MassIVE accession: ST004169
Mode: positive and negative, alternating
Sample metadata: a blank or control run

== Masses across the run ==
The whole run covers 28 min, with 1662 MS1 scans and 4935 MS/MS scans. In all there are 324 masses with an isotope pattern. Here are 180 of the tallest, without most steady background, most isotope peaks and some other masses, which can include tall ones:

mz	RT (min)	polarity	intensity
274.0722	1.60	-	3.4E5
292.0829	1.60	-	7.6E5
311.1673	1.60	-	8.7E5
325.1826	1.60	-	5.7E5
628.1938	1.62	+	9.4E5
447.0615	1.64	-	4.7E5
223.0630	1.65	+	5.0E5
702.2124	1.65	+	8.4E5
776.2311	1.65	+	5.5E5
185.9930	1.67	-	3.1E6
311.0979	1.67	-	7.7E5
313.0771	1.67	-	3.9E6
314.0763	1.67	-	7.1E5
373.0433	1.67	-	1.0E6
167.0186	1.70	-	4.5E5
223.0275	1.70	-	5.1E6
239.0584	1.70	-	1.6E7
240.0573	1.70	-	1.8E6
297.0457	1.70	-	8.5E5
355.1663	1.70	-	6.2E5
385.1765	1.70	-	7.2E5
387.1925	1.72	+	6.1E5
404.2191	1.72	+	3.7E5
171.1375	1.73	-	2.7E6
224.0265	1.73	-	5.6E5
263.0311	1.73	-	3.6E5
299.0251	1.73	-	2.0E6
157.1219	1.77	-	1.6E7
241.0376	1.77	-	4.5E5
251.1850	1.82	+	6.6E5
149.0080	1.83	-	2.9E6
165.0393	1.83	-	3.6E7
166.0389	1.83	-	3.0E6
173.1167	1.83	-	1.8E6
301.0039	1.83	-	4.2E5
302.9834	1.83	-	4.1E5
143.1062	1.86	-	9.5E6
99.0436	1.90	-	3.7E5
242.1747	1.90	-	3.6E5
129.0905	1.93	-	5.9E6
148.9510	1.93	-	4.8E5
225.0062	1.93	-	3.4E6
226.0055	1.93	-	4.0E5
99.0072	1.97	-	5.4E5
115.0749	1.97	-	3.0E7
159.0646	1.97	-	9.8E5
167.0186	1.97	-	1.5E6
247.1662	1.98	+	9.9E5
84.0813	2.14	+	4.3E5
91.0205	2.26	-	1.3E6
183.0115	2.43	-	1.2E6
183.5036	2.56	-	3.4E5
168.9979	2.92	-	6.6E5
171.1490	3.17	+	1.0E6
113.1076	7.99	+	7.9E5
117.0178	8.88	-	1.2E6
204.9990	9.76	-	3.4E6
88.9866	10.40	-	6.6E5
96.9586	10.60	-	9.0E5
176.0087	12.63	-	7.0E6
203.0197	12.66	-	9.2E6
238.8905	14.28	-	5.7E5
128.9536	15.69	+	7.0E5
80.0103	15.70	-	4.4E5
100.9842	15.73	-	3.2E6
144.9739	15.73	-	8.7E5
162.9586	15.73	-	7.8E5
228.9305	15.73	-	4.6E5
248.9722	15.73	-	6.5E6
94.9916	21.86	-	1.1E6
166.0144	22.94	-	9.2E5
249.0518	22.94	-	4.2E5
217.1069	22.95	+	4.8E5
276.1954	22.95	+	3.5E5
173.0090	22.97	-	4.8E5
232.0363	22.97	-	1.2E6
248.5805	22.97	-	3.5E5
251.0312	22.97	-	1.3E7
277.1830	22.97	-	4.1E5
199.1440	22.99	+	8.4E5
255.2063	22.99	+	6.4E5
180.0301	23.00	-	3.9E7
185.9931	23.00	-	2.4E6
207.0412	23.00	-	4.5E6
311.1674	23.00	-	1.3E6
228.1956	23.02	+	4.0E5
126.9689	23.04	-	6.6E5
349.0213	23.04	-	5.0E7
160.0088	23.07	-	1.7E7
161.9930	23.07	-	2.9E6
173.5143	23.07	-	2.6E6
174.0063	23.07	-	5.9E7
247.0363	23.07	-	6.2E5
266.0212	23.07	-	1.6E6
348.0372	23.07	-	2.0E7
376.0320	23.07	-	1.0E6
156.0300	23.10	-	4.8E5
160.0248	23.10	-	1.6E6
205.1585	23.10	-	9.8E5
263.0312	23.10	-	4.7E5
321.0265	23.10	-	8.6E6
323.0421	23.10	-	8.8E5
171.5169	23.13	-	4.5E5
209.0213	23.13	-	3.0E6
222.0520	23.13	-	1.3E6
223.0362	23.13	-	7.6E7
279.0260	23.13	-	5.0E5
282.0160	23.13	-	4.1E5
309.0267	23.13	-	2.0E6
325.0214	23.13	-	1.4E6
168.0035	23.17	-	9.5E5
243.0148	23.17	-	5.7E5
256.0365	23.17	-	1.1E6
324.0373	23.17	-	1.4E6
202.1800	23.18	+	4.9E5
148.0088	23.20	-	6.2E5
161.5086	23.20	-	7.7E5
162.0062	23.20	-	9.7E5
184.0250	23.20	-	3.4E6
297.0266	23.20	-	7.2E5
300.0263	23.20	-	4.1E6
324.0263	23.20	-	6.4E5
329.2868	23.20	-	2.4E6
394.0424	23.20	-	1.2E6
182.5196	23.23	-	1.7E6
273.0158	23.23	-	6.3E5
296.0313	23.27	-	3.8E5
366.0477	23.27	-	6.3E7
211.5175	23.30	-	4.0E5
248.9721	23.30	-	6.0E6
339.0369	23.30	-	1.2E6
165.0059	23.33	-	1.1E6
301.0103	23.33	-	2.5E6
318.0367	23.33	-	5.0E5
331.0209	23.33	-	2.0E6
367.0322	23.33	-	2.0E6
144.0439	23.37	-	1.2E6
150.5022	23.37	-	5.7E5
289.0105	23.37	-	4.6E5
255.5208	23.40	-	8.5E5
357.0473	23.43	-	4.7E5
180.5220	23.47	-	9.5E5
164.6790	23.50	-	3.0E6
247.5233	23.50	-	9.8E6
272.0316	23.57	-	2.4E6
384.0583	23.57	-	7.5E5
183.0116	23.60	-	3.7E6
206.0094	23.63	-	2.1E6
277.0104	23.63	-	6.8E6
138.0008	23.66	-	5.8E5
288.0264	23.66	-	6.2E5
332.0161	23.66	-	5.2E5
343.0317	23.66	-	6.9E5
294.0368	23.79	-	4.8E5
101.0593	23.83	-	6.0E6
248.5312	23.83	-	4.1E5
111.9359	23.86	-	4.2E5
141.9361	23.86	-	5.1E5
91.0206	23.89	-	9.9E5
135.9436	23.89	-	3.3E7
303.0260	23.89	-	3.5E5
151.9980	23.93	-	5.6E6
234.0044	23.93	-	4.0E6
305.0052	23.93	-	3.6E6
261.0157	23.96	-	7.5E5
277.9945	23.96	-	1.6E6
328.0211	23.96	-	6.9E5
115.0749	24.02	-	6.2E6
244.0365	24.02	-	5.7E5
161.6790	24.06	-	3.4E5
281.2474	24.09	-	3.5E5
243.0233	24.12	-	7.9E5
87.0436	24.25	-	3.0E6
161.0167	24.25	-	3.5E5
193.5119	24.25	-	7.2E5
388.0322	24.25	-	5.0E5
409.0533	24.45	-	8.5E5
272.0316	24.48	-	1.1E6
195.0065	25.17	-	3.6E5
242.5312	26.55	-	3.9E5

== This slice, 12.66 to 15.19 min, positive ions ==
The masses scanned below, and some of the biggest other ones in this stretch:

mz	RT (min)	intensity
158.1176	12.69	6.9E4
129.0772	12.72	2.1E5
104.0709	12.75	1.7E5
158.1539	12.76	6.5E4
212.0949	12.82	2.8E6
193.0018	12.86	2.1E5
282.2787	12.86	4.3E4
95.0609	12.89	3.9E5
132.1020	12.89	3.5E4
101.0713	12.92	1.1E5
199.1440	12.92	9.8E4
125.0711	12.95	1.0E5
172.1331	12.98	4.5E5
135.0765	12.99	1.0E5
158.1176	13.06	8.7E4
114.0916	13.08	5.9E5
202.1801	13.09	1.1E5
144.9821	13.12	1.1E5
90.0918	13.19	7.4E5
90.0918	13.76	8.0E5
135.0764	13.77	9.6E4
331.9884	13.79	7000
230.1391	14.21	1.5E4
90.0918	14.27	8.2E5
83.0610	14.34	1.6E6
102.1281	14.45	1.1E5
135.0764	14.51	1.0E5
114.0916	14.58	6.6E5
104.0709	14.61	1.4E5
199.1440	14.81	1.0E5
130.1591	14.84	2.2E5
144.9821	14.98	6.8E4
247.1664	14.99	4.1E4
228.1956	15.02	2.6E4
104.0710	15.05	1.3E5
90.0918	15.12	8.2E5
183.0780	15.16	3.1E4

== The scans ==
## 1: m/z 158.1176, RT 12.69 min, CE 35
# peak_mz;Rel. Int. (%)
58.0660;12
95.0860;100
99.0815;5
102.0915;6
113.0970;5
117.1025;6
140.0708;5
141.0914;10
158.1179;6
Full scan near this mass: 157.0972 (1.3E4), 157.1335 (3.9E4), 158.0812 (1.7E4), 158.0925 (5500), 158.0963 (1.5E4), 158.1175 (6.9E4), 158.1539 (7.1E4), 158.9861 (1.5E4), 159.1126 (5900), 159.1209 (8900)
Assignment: Ion formula C8H16NO2+; adduct and structure open. Estimated probability 1.00.
Peaks:
- 95.0860 = C7H11+ (loss of CH5NO2)
- 99.0815 = C6H11O+ (loss of C2H5NO)
- 113.0970 = C7H13O+ (loss of CH3NO)
- 141.0914 = C8H13O2+ (loss of NH3)
- 158.1179 = C8H16NO2+ (precursor)
Candidates for C8H15NO2 [M+H]+, with the chance of each:
- 0.25 tranexamic acid, NCC1CCC(C(=O)O)CC1
- 0.75 not listed

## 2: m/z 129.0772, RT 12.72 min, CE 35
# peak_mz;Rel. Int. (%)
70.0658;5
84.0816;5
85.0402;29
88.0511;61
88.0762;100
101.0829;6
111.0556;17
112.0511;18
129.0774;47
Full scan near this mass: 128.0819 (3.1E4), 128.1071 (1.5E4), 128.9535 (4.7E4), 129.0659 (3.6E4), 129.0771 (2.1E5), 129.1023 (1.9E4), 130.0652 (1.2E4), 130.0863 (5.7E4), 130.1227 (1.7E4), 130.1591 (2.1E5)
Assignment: Ion formula C4H9N4O+; adduct and structure open. Estimated probability 0.96. Likely class: Carboxylic acids and derivatives.
Peaks:
- 85.0402 = C3H5N2O+ (loss of CH4N2)
- 112.0511 = C4H6N3O+ (loss of NH3)
- 129.0774 = C4H9N4O+ (precursor)

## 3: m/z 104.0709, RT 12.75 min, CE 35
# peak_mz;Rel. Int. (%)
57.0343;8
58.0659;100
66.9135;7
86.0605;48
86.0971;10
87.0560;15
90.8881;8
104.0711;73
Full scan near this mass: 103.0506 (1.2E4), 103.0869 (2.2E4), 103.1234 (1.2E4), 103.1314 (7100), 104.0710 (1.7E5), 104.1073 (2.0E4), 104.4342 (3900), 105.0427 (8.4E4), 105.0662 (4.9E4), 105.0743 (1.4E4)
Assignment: Tentatively 3-aminoisobutanoic acid, CC(CN)C(=O)O or a related isomer (C4H9NO2, [M+H]+). Estimated probability 0.57.
Peaks:
- 57.0343 = C3H5O+ (loss of CH5NO)
- 58.0659 = C3H8N+ (loss of CH2O2)
- 86.0605 = C4H8NO+ (loss of H2O)
- 104.0711 = C4H10NO2+ (precursor)
Candidates for C4H9NO2 [M+H]+, with the chance of each:
- 0.34 3-aminoisobutanoic acid, CC(CN)C(=O)O
- 0.66 not listed

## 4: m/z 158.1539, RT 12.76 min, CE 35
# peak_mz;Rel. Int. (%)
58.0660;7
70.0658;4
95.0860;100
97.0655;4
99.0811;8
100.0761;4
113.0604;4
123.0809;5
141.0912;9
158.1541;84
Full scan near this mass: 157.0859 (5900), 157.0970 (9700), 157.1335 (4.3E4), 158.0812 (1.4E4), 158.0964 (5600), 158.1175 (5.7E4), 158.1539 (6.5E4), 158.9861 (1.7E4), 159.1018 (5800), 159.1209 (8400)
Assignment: Ion formula C9H20NO+; adduct and structure open. Estimated probability 0.92.
Peaks:
- 58.0660 = C3H8N+
- 70.0658 = C4H8N+ (loss of C5H12O)
- 95.0860 = C7H11+
- 99.0811 = C6H11O+ (loss of C3H9N)
- 100.0761 = C5H10NO+ (loss of C4H10)
- 158.1541 = C9H20NO+ (precursor)

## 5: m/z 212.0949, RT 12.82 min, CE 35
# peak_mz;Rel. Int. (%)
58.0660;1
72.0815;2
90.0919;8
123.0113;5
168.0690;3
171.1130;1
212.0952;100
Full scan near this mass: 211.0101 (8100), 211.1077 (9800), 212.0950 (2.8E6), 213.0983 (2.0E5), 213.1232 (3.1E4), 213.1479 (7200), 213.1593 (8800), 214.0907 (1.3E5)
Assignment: Ion formula C7H18NO4S+; adduct and structure open. Estimated probability 1.00. Likely class: Organic sulfonic acids and derivatives.
Peaks:
- 58.0660 = C3H8N+
- 72.0815 = C4H10N+
- 90.0919 = C4H12NO+
- 123.0113 = C3H7O3S+ (loss of C4H11NO)
- 168.0690 = C5H14NO3S+ (loss of C2H4O)
- 212.0952 = C7H18NO4S+ (precursor)

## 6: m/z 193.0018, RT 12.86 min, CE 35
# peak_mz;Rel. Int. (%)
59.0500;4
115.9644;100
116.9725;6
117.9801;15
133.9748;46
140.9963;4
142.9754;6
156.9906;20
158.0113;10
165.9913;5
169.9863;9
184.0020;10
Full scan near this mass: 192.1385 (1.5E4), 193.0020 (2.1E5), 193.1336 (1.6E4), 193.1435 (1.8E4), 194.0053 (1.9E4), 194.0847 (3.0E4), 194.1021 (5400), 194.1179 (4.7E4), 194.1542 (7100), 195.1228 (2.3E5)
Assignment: Reads as inorganic or metal-containing ion. Estimated probability 0.80.

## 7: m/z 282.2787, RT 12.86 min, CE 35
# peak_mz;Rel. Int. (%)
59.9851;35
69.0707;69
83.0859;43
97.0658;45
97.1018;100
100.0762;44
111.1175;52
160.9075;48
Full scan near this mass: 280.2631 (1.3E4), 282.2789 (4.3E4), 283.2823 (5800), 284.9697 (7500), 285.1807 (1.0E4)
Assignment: Best ion formula, uncertain: C18H36NO+. Estimated probability 0.82.
Peaks:
- 69.0707 = C5H9+
- 83.0859 = C6H11+
- 97.0658 = C6H9O+
- 97.1018 = C7H13+
- 100.0762 = C5H10NO+
- 111.1175 = C8H15+

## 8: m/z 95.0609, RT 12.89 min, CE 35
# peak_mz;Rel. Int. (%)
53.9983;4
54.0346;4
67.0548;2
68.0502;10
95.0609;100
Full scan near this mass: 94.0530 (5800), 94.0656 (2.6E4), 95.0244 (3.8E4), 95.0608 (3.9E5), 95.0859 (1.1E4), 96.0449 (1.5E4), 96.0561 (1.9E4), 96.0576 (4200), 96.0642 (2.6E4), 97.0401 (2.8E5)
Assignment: Ion formula C5H7N2+; adduct and structure open. Estimated probability 1.00.
Peaks:
- 54.0346 = C3H4N+ (loss of C2H3N)
- 68.0502 = C4H6N+ (loss of HCN)
- 95.0609 = C5H7N2+ (precursor)

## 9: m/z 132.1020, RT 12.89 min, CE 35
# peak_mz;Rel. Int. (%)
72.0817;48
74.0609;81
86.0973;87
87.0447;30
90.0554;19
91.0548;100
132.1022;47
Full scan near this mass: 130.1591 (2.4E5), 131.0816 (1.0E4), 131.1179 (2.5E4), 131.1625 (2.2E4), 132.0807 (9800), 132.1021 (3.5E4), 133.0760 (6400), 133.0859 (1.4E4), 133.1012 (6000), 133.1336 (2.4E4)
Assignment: Ion formula C6H14NO2+; adduct and structure open. Estimated probability 1.00.
Peaks:
- 72.0817 = C4H10N+ (loss of C2H4O2)
- 74.0609 = C3H8NO+ (loss of C3H6O)
- 86.0973 = C5H12N+ (loss of CH2O2)
- 87.0447 = C4H7O2+ (loss of C2H7N)
- 90.0554 = C3H8NO2+ (loss of C3H6)
- 132.1022 = C6H14NO2+ (precursor)
Candidates for C6H13NO2 [M+H]+, with the chance of each:
- 0.26 Isoleucine, CCC(C)C(N)C(=O)O
- 0.74 not listed

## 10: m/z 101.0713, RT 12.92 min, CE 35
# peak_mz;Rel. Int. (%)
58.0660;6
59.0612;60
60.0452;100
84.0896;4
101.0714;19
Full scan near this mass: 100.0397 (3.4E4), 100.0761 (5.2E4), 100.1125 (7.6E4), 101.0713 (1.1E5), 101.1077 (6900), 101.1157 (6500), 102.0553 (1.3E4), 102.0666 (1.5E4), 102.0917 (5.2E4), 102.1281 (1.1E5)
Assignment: Ion formula C4H9N2O+; adduct and structure open. Estimated probability 1.00.
Peaks:
- 58.0660 = C3H8N+ (loss of HNCO)
- 59.0612 = C2H7N2+ (loss of C2H2O)
- 60.0452 = C2H6NO+ (loss of C2H3N)
- 101.0714 = C4H9N2O+ (precursor)

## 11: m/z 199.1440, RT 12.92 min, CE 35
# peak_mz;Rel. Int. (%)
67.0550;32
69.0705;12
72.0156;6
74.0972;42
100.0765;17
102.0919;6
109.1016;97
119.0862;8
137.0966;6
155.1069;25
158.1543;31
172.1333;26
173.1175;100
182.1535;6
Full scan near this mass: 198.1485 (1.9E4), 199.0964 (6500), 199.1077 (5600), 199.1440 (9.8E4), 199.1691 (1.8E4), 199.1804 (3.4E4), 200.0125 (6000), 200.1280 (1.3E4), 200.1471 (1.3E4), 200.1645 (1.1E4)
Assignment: Ion formula C10H19N2O2+; adduct and structure open. Estimated probability 0.96.
Peaks:
- 67.0550 = C5H7+
- 69.0705 = C5H9+
- 74.0972 = C4H12N+
- 100.0765 = C5H10NO+ (loss of C5H9NO)
- 102.0919 = C5H12NO+ (loss of C5H7NO)
- 109.1016 = C8H13+ (loss of C2H6N2O2)
- 119.0862 = C9H11+
- 137.0966 = C9H13O+ (loss of CH6N2O)
- 155.1069 = C9H15O2+ (loss of CH4N2)
- 172.1333 = C9H18NO2+ (loss of HCN)

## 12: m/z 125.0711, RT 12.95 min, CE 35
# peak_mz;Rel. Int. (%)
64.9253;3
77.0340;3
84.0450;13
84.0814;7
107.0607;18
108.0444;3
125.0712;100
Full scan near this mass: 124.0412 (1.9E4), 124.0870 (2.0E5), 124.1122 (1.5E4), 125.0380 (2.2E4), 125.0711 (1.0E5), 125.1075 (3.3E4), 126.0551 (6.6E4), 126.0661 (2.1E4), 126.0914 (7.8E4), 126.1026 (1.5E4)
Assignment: Ion formula C6H9N2O+; adduct and structure open. Estimated probability 1.00.
Peaks:
- 84.0450 = C4H6NO+ (loss of C2H3N)
- 107.0607 = C6H7N2+ (loss of H2O)
- 108.0444 = C6H6NO+ (loss of NH3)
- 125.0712 = C6H9N2O+ (precursor)

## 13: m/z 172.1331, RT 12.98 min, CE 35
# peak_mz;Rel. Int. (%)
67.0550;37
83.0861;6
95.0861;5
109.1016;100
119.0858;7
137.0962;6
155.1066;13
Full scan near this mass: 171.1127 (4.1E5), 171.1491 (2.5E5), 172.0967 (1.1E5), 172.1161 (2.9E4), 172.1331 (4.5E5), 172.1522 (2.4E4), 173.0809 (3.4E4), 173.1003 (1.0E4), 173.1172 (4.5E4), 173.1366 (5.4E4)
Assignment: Ion formula C9H18NO2+; adduct and structure open. Estimated probability 1.00.
Peaks:
- 67.0550 = C5H7+
- 83.0861 = C6H11+ (loss of C3H7NO2)
- 95.0861 = C7H11+ (loss of C2H7NO2)
- 109.1016 = C8H13+ (loss of CH5NO2)
- 119.0858 = C9H11+ (loss of 2 H2O + NH3)
- 137.0962 = C9H13O+ (loss of H2O + NH3)
- 155.1066 = C9H15O2+ (loss of NH3)

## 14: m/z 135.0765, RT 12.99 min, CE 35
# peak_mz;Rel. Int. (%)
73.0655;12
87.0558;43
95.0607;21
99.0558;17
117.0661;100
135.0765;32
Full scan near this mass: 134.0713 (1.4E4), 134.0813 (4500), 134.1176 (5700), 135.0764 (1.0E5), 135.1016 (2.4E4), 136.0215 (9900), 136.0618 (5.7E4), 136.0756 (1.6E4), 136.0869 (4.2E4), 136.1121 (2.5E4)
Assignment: Likely formula C4H10N2O3 ([M+H]+, ion C4H11N2O3+). Estimated probability 0.71.
Peaks:
- 87.0558 = C3H7N2O+ (loss of CH4O2)
- 99.0558 = C4H7N2O+ (loss of 2 H2O)
- 117.0661 = C4H9N2O2+ (loss of H2O)
- 135.0765 = C4H11N2O3+ (precursor)

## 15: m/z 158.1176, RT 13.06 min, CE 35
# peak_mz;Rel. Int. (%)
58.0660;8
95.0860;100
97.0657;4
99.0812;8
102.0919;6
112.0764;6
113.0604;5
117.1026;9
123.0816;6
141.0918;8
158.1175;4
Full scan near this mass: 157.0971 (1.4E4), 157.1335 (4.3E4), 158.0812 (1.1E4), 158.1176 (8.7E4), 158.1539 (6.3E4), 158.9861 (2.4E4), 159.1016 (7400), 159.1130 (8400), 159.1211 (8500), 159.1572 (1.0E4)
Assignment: Ion formula C8H16NO2+; adduct and structure open. Estimated probability 1.00.
Peaks:
- 95.0860 = C7H11+ (loss of CH5NO2)
- 97.0657 = C6H9O+ (loss of C2H7NO)
- 99.0812 = C6H11O+ (loss of C2H5NO)
- 113.0604 = C6H9O2+ (loss of C2H7N)
- 123.0816 = C8H11O+ (loss of H2O + NH3)
- 141.0918 = C8H13O2+ (loss of NH3)
- 158.1175 = C8H16NO2+ (precursor)
Candidates for C8H15NO2 [M+H]+, with the chance of each:
- 0.25 tranexamic acid, NCC1CCC(C(=O)O)CC1
- 0.75 not listed

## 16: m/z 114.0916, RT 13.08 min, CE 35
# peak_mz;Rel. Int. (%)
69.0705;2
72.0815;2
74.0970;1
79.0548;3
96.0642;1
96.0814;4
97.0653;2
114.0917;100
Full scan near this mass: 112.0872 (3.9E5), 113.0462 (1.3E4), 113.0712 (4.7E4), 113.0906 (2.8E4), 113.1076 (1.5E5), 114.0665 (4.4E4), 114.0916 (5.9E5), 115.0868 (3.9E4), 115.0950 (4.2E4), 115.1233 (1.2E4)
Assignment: Likely Caprolactam, OC1=NCCCCC1 (C6H11NO, [M+H]+). Estimated probability 0.70.
Peaks:
- 69.0705 = C5H9+ (loss of CH3NO)
- 72.0815 = C4H10N+ (loss of C2H2O)
- 79.0548 = C6H7+ (loss of H2O + NH3)
- 96.0814 = C6H10N+ (loss of H2O)
- 97.0653 = C6H9O+ (loss of NH3)
- 114.0917 = C6H12NO+ (precursor)
Candidates for C6H11NO [M+H]+, with the chance of each:
- 0.70 Caprolactam, OC1=NCCCCC1
- 0.30 not listed

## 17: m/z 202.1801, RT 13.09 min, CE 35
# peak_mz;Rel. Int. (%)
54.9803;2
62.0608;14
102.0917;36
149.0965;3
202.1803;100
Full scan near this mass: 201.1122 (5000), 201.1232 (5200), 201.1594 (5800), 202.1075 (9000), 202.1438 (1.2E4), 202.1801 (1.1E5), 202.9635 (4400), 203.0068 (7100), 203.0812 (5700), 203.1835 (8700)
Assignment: Ion formula C11H24NO2+; adduct and structure open. Estimated probability 0.99.
Peaks:
- 62.0608 = C2H8NO+
- 102.0917 = C5H12NO+
- 202.1803 = C11H24NO2+ (precursor)

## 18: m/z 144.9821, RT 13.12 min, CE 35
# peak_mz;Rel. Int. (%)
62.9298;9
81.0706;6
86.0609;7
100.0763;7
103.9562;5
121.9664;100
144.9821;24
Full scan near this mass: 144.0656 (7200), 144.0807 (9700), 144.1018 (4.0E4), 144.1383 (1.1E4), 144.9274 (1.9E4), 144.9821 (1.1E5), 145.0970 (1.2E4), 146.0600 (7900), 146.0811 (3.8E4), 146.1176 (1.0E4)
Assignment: Reads as inorganic or metal-containing ion. Estimated probability 0.80.

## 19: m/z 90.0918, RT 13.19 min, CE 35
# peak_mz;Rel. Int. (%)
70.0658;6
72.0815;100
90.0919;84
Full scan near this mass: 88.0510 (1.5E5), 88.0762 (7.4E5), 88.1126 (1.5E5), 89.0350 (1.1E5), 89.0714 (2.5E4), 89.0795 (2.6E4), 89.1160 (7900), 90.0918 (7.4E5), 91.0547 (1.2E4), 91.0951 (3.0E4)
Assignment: Tentatively Dimethylethanolamine, CN(C)CCO or a related isomer (C4H11NO, [M+H]+). Estimated probability 0.52. Likely class: Organonitrogen compounds.
Peaks:
- 72.0815 = C4H10N+ (loss of H2O)
- 90.0919 = C4H12NO+ (precursor)
Candidates for C4H11NO [M+H]+, with the chance of each:
- 0.23 Dimethylethanolamine, CN(C)CCO
- 0.77 not listed

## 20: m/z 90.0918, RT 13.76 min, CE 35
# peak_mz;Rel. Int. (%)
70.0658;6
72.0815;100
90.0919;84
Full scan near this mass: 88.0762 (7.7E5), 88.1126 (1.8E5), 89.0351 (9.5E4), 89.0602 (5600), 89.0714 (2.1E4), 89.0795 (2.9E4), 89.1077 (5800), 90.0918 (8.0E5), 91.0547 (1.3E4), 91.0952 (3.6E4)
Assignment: Tentatively Dimethylethanolamine, CN(C)CCO or a related isomer (C4H11NO, [M+H]+). Estimated probability 0.52. Likely class: Organonitrogen compounds.
Peaks:
- 72.0815 = C4H10N+ (loss of H2O)
- 90.0919 = C4H12NO+ (precursor)
Candidates for C4H11NO [M+H]+, with the chance of each:
- 0.45 Dimethylethanolamine, CN(C)CCO
- 0.55 not listed

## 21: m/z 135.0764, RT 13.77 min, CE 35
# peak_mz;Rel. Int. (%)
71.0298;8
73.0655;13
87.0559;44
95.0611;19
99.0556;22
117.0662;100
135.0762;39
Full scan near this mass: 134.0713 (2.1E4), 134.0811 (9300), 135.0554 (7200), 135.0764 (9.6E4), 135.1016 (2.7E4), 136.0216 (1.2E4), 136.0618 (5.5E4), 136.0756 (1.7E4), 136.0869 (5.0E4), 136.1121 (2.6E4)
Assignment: Likely formula C4H10N2O3 ([M+H]+, ion C4H11N2O3+). Estimated probability 0.71.
Peaks:
- 87.0559 = C3H7N2O+ (loss of CH4O2)
- 99.0556 = C4H7N2O+ (loss of 2 H2O)
- 117.0662 = C4H9N2O2+ (loss of H2O)
- 135.0762 = C4H11N2O3+ (precursor)

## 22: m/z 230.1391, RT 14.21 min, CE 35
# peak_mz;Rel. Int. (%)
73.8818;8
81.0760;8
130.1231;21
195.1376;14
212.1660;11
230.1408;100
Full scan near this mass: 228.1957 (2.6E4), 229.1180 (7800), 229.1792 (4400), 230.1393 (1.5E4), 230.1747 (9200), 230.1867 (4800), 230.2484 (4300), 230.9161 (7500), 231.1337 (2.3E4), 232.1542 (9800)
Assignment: Best ion formula, uncertain: C12H16N5+. This ion alone may not settle the call. The spectrum may be mixed.

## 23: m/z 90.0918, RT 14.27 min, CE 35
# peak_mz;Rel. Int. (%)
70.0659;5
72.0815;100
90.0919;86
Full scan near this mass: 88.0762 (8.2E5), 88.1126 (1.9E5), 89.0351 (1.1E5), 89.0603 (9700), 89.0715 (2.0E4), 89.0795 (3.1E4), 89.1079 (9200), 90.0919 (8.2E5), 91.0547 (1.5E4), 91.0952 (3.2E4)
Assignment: Tentatively Dimethylethanolamine, CN(C)CCO or a related isomer (C4H11NO, [M+H]+). Estimated probability 0.52. Likely class: Organonitrogen compounds.
Peaks:
- 72.0815 = C4H10N+ (loss of H2O)
- 90.0919 = C4H12NO+ (precursor)
Candidates for C4H11NO [M+H]+, with the chance of each:
- 0.23 Dimethylethanolamine, CN(C)CCO
- 0.77 not listed

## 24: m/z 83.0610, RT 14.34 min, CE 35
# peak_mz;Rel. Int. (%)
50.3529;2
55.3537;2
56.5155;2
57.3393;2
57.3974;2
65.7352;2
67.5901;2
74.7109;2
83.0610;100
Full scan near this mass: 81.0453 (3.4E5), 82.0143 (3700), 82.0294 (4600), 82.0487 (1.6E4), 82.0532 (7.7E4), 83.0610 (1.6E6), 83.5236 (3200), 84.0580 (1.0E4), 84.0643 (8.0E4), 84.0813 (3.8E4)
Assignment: Best ion formula, uncertain: C4H7N2+. This ion alone may not settle the call.

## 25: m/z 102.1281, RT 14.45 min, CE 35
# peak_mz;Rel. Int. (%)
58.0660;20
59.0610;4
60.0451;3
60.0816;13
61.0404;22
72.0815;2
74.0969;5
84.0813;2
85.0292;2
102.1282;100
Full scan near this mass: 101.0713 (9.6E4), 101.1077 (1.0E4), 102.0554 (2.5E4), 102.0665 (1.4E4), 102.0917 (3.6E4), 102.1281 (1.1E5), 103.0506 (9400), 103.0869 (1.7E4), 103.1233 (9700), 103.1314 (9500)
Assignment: Ion formula C6H16N+; adduct and structure open. Estimated probability 0.92. Likely class: Organonitrogen compounds.
Peaks:
- 58.0660 = C3H8N+ (loss of C3H8)
- 60.0816 = C3H10N+ (loss of C3H6)
- 72.0815 = C4H10N+ (loss of C2H6)
- 74.0969 = C4H12N+ (loss of C2H4)
- 102.1282 = C6H16N+ (precursor)

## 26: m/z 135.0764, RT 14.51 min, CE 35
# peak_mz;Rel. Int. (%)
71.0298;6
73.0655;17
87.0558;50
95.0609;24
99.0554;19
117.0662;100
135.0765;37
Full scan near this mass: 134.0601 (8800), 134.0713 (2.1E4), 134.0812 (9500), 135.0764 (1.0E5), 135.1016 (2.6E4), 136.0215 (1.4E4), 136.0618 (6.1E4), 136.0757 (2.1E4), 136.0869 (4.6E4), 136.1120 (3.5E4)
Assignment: Likely formula C4H10N2O3 ([M+H]+, ion C4H11N2O3+). Estimated probability 0.71.
Peaks:
- 87.0558 = C3H7N2O+ (loss of CH4O2)
- 99.0554 = C4H7N2O+ (loss of 2 H2O)
- 117.0662 = C4H9N2O2+ (loss of H2O)
- 135.0765 = C4H11N2O3+ (precursor)

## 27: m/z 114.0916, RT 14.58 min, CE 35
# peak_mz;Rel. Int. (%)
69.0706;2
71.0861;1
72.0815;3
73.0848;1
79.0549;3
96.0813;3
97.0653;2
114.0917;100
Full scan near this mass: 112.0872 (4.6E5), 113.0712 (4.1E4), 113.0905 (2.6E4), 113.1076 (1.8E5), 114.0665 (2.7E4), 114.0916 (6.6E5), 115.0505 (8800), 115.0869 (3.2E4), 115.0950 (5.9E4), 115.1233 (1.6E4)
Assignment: Likely Caprolactam, OC1=NCCCCC1 (C6H11NO, [M+H]+). Estimated probability 0.70.
Peaks:
- 69.0706 = C5H9+ (loss of CH3NO)
- 71.0861 = C5H11+ (loss of HNCO)
- 72.0815 = C4H10N+ (loss of C2H2O)
- 79.0549 = C6H7+ (loss of H2O + NH3)
- 96.0813 = C6H10N+ (loss of H2O)
- 97.0653 = C6H9O+ (loss of NH3)
- 114.0917 = C6H12NO+ (precursor)
Candidates for C6H11NO [M+H]+, with the chance of each:
- 0.70 Caprolactam, OC1=NCCCCC1
- 0.30 not listed

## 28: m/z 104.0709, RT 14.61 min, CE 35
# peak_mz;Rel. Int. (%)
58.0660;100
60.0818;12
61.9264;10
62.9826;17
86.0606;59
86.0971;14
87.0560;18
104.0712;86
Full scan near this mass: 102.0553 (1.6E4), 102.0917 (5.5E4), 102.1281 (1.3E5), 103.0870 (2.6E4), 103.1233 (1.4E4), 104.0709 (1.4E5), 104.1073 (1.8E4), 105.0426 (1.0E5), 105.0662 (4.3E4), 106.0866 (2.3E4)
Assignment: Likely formula C4H9NO2 ([M+H]+, ion C4H10NO2+). Estimated probability 0.80.
Peaks:
- 58.0660 = C3H8N+ (loss of CH2O2)
- 60.0818 = C3H10N+ (loss of CO2)
- 86.0606 = C4H8NO+ (loss of H2O)
- 104.0712 = C4H10NO2+ (precursor)

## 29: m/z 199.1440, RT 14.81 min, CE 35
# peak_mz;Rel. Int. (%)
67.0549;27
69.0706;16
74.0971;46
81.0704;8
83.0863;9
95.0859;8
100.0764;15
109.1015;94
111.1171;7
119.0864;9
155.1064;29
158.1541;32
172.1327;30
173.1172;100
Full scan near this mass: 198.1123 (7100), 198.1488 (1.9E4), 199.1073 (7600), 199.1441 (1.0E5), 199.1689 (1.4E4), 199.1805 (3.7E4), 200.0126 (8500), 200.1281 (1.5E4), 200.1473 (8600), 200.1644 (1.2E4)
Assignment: Ion formula C10H19N2O2+; adduct and structure open. Estimated probability 0.96.
Peaks:
- 67.0549 = C5H7+
- 69.0706 = C5H9+
- 74.0971 = C4H12N+
- 81.0704 = C6H9+
- 83.0863 = C6H11+
- 95.0859 = C7H11+
- 100.0764 = C5H10NO+ (loss of C5H9NO)
- 109.1015 = C8H13+ (loss of C2H6N2O2)
- 111.1171 = C8H15+ (loss of C2H4N2O2)
- 119.0864 = C9H11+
- 155.1064 = C9H15O2+ (loss of CH4N2)
- 172.1327 = C9H18NO2+ (loss of HCN)

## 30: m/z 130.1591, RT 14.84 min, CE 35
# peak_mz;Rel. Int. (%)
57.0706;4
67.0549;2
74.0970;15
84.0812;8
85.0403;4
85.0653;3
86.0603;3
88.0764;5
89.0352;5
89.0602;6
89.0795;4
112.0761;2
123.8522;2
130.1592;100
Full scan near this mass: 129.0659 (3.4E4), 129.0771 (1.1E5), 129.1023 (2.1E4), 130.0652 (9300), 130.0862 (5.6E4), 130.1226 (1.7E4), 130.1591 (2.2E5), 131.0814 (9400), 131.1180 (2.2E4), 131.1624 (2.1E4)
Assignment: Best ion formula, uncertain: C8H20N+.

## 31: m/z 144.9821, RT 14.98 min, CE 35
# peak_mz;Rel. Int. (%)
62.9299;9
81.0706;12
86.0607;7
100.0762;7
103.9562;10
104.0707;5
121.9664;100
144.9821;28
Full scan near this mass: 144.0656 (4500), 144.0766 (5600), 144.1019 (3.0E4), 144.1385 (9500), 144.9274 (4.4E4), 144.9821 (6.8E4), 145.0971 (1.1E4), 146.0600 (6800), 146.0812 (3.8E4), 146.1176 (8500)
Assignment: Reads as inorganic or metal-containing ion. Estimated probability 0.80.

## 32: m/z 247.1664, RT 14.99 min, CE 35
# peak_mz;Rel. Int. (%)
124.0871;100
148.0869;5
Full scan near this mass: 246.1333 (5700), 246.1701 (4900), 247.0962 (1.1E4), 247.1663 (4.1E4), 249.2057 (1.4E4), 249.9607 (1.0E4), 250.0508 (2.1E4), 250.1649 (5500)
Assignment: Best ion formula, uncertain: C12H19N6+. Estimated probability 0.74.
Peaks:
- 124.0871 = C6H10N3+
- 148.0869 = C8H10N3+ (loss of C4H9N3)

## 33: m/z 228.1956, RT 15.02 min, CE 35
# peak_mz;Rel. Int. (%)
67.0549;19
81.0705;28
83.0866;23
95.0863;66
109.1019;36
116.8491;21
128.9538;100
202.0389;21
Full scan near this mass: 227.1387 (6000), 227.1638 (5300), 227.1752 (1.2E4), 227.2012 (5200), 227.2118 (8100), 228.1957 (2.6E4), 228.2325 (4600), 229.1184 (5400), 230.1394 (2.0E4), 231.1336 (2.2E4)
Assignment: Best ion formula, uncertain: C13H26NO2+. Estimated probability 0.63.
Peaks:
- 67.0549 = C5H7+
- 81.0705 = C6H9+
- 83.0866 = C6H11+
- 95.0863 = C7H11+
- 109.1019 = C8H13+

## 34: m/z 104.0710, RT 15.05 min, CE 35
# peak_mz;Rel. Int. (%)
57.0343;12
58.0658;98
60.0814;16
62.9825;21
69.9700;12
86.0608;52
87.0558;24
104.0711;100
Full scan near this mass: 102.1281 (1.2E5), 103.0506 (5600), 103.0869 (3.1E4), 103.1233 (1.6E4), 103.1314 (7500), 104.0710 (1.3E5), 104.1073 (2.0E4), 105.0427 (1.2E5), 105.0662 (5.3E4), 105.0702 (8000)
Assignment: Tentatively 3-aminoisobutanoic acid, CC(CN)C(=O)O or a related isomer (C4H9NO2, [M+H]+). Estimated probability 0.56.
Peaks:
- 57.0343 = C3H5O+ (loss of CH5NO)
- 58.0658 = C3H8N+ (loss of CH2O2)
- 60.0814 = C3H10N+ (loss of CO2)
- 86.0608 = C4H8NO+ (loss of H2O)
- 104.0711 = C4H10NO2+ (precursor)
Candidates for C4H9NO2 [M+H]+, with the chance of each:
- 0.34 3-aminoisobutanoic acid, CC(CN)C(=O)O
- 0.66 not listed

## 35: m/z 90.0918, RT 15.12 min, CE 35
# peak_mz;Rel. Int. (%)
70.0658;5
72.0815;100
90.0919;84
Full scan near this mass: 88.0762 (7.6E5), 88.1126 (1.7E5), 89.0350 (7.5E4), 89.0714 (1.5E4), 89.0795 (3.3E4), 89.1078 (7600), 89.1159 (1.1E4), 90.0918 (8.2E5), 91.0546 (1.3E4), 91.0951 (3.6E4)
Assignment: Tentatively Dimethylethanolamine, CN(C)CCO or a related isomer (C4H11NO, [M+H]+). Estimated probability 0.52. Likely class: Organonitrogen compounds.
Peaks:
- 72.0815 = C4H10N+ (loss of H2O)
- 90.0919 = C4H12NO+ (precursor)
Candidates for C4H11NO [M+H]+, with the chance of each:
- 0.45 Dimethylethanolamine, CN(C)CCO
- 0.55 not listed

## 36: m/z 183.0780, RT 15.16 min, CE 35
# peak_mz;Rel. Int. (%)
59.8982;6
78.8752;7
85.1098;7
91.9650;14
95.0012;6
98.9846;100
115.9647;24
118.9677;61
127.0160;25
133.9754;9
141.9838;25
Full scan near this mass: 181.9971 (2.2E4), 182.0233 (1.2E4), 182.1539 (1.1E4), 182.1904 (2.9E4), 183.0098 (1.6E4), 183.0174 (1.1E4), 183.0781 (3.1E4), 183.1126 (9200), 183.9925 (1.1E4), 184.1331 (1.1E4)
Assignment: Tentatively Triethyl phosphate, CCOP(=O)(OCC)OCC or a related isomer (C6H15O4P, [M+H]+). Estimated probability 0.63. Likely class: Organic phosphoric acids and derivatives. The spectrum may be mixed.
Peaks:
- 98.9846 = H4O4P+ (loss of C6H12)
- 127.0160 = C2H8O4P+ (loss of C4H8)
Candidates for C6H15O4P [M+H]+, with the chance of each:
- 0.36 Triethyl phosphate, CCOP(=O)(OCC)OCC
- 0.64 not listed

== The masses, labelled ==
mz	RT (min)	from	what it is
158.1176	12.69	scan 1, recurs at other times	C8H16NO2+ (perhaps background, or a peak's tail)
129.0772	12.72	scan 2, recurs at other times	C4H9N4O+ (perhaps background, or a peak's tail)
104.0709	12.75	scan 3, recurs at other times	tentatively 3-aminoisobutanoic acid or an isomer, C4H9NO2 [M+H]+ (perhaps background, or a peak's tail)
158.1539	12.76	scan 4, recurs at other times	C9H20NO+ (perhaps background, or a peak's tail)
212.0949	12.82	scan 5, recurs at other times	C7H18NO4S+ (perhaps background, or a peak's tail)
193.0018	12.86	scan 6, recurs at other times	probably an inorganic or metal-containing ion (perhaps background, or a peak's tail)
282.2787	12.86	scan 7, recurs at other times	tentatively C18H36NO+ (perhaps background, or a peak's tail)
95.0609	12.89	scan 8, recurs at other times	C5H7N2+ (perhaps background, or a peak's tail)
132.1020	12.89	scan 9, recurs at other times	C6H14NO2+ (perhaps background, or a peak's tail)
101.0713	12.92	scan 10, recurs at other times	C4H9N2O+ (perhaps background, or a peak's tail)
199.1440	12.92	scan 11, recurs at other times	C10H19N2O2+ (perhaps background, or a peak's tail)
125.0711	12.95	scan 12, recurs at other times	C6H9N2O+ (perhaps background, or a peak's tail)
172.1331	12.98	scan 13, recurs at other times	C9H18NO2+ (perhaps background, or a peak's tail)
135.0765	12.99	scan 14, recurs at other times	probably C4H10N2O3 [M+H]+ (perhaps background, or a peak's tail)
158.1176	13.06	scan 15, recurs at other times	C8H16NO2+ (perhaps background, or a peak's tail)
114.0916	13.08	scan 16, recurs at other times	likely Caprolactam, C6H11NO [M+H]+, usually a lab contaminant (perhaps background, or a peak's tail)
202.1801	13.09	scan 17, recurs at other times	C11H24NO2+ (perhaps background, or a peak's tail)
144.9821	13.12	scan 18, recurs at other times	probably an inorganic or metal-containing ion (perhaps background, or a peak's tail)
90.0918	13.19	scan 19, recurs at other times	tentatively Dimethylethanolamine or an isomer, C4H11NO [M+H]+ (perhaps background, or a peak's tail)
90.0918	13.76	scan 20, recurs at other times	tentatively Dimethylethanolamine or an isomer, C4H11NO [M+H]+ (perhaps background, or a peak's tail)
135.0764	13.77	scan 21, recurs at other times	probably C4H10N2O3 [M+H]+ (perhaps background, or a peak's tail)
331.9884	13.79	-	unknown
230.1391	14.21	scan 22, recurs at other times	tentatively C12H16N5+ (the spectrum may be mixed) (perhaps background, or a peak's tail)
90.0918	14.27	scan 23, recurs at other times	tentatively Dimethylethanolamine or an isomer, C4H11NO [M+H]+ (perhaps background, or a peak's tail)
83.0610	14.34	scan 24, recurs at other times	tentatively C4H7N2+ (perhaps background, or a peak's tail)
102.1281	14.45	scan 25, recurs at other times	C6H16N+ (perhaps background, or a peak's tail)
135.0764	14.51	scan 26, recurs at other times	probably C4H10N2O3 [M+H]+ (perhaps background, or a peak's tail)
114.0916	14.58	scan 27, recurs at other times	likely Caprolactam, C6H11NO [M+H]+, usually a lab contaminant (perhaps background, or a peak's tail)
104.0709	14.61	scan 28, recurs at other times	probably C4H9NO2 [M+H]+ (perhaps background, or a peak's tail)
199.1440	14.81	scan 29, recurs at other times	C10H19N2O2+ (perhaps background, or a peak's tail)
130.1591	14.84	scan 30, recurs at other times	tentatively C8H20N+ (perhaps background, or a peak's tail)
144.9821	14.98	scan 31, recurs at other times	probably an inorganic or metal-containing ion (perhaps background, or a peak's tail)
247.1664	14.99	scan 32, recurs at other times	tentatively C12H19N6+ (perhaps background, or a peak's tail)
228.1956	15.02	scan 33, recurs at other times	tentatively C13H26NO2+ (perhaps background, or a peak's tail)
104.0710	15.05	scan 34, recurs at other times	tentatively 3-aminoisobutanoic acid or an isomer, C4H9NO2 [M+H]+ (perhaps background, or a peak's tail)
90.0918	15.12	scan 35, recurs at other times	tentatively Dimethylethanolamine or an isomer, C4H11NO [M+H]+ (perhaps background, or a peak's tail)
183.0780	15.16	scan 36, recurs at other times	tentatively Triethyl phosphate or an isomer, C6H15O4P [M+H]+ (the spectrum may be mixed), usually a lab contaminant (perhaps background, or a peak's tail)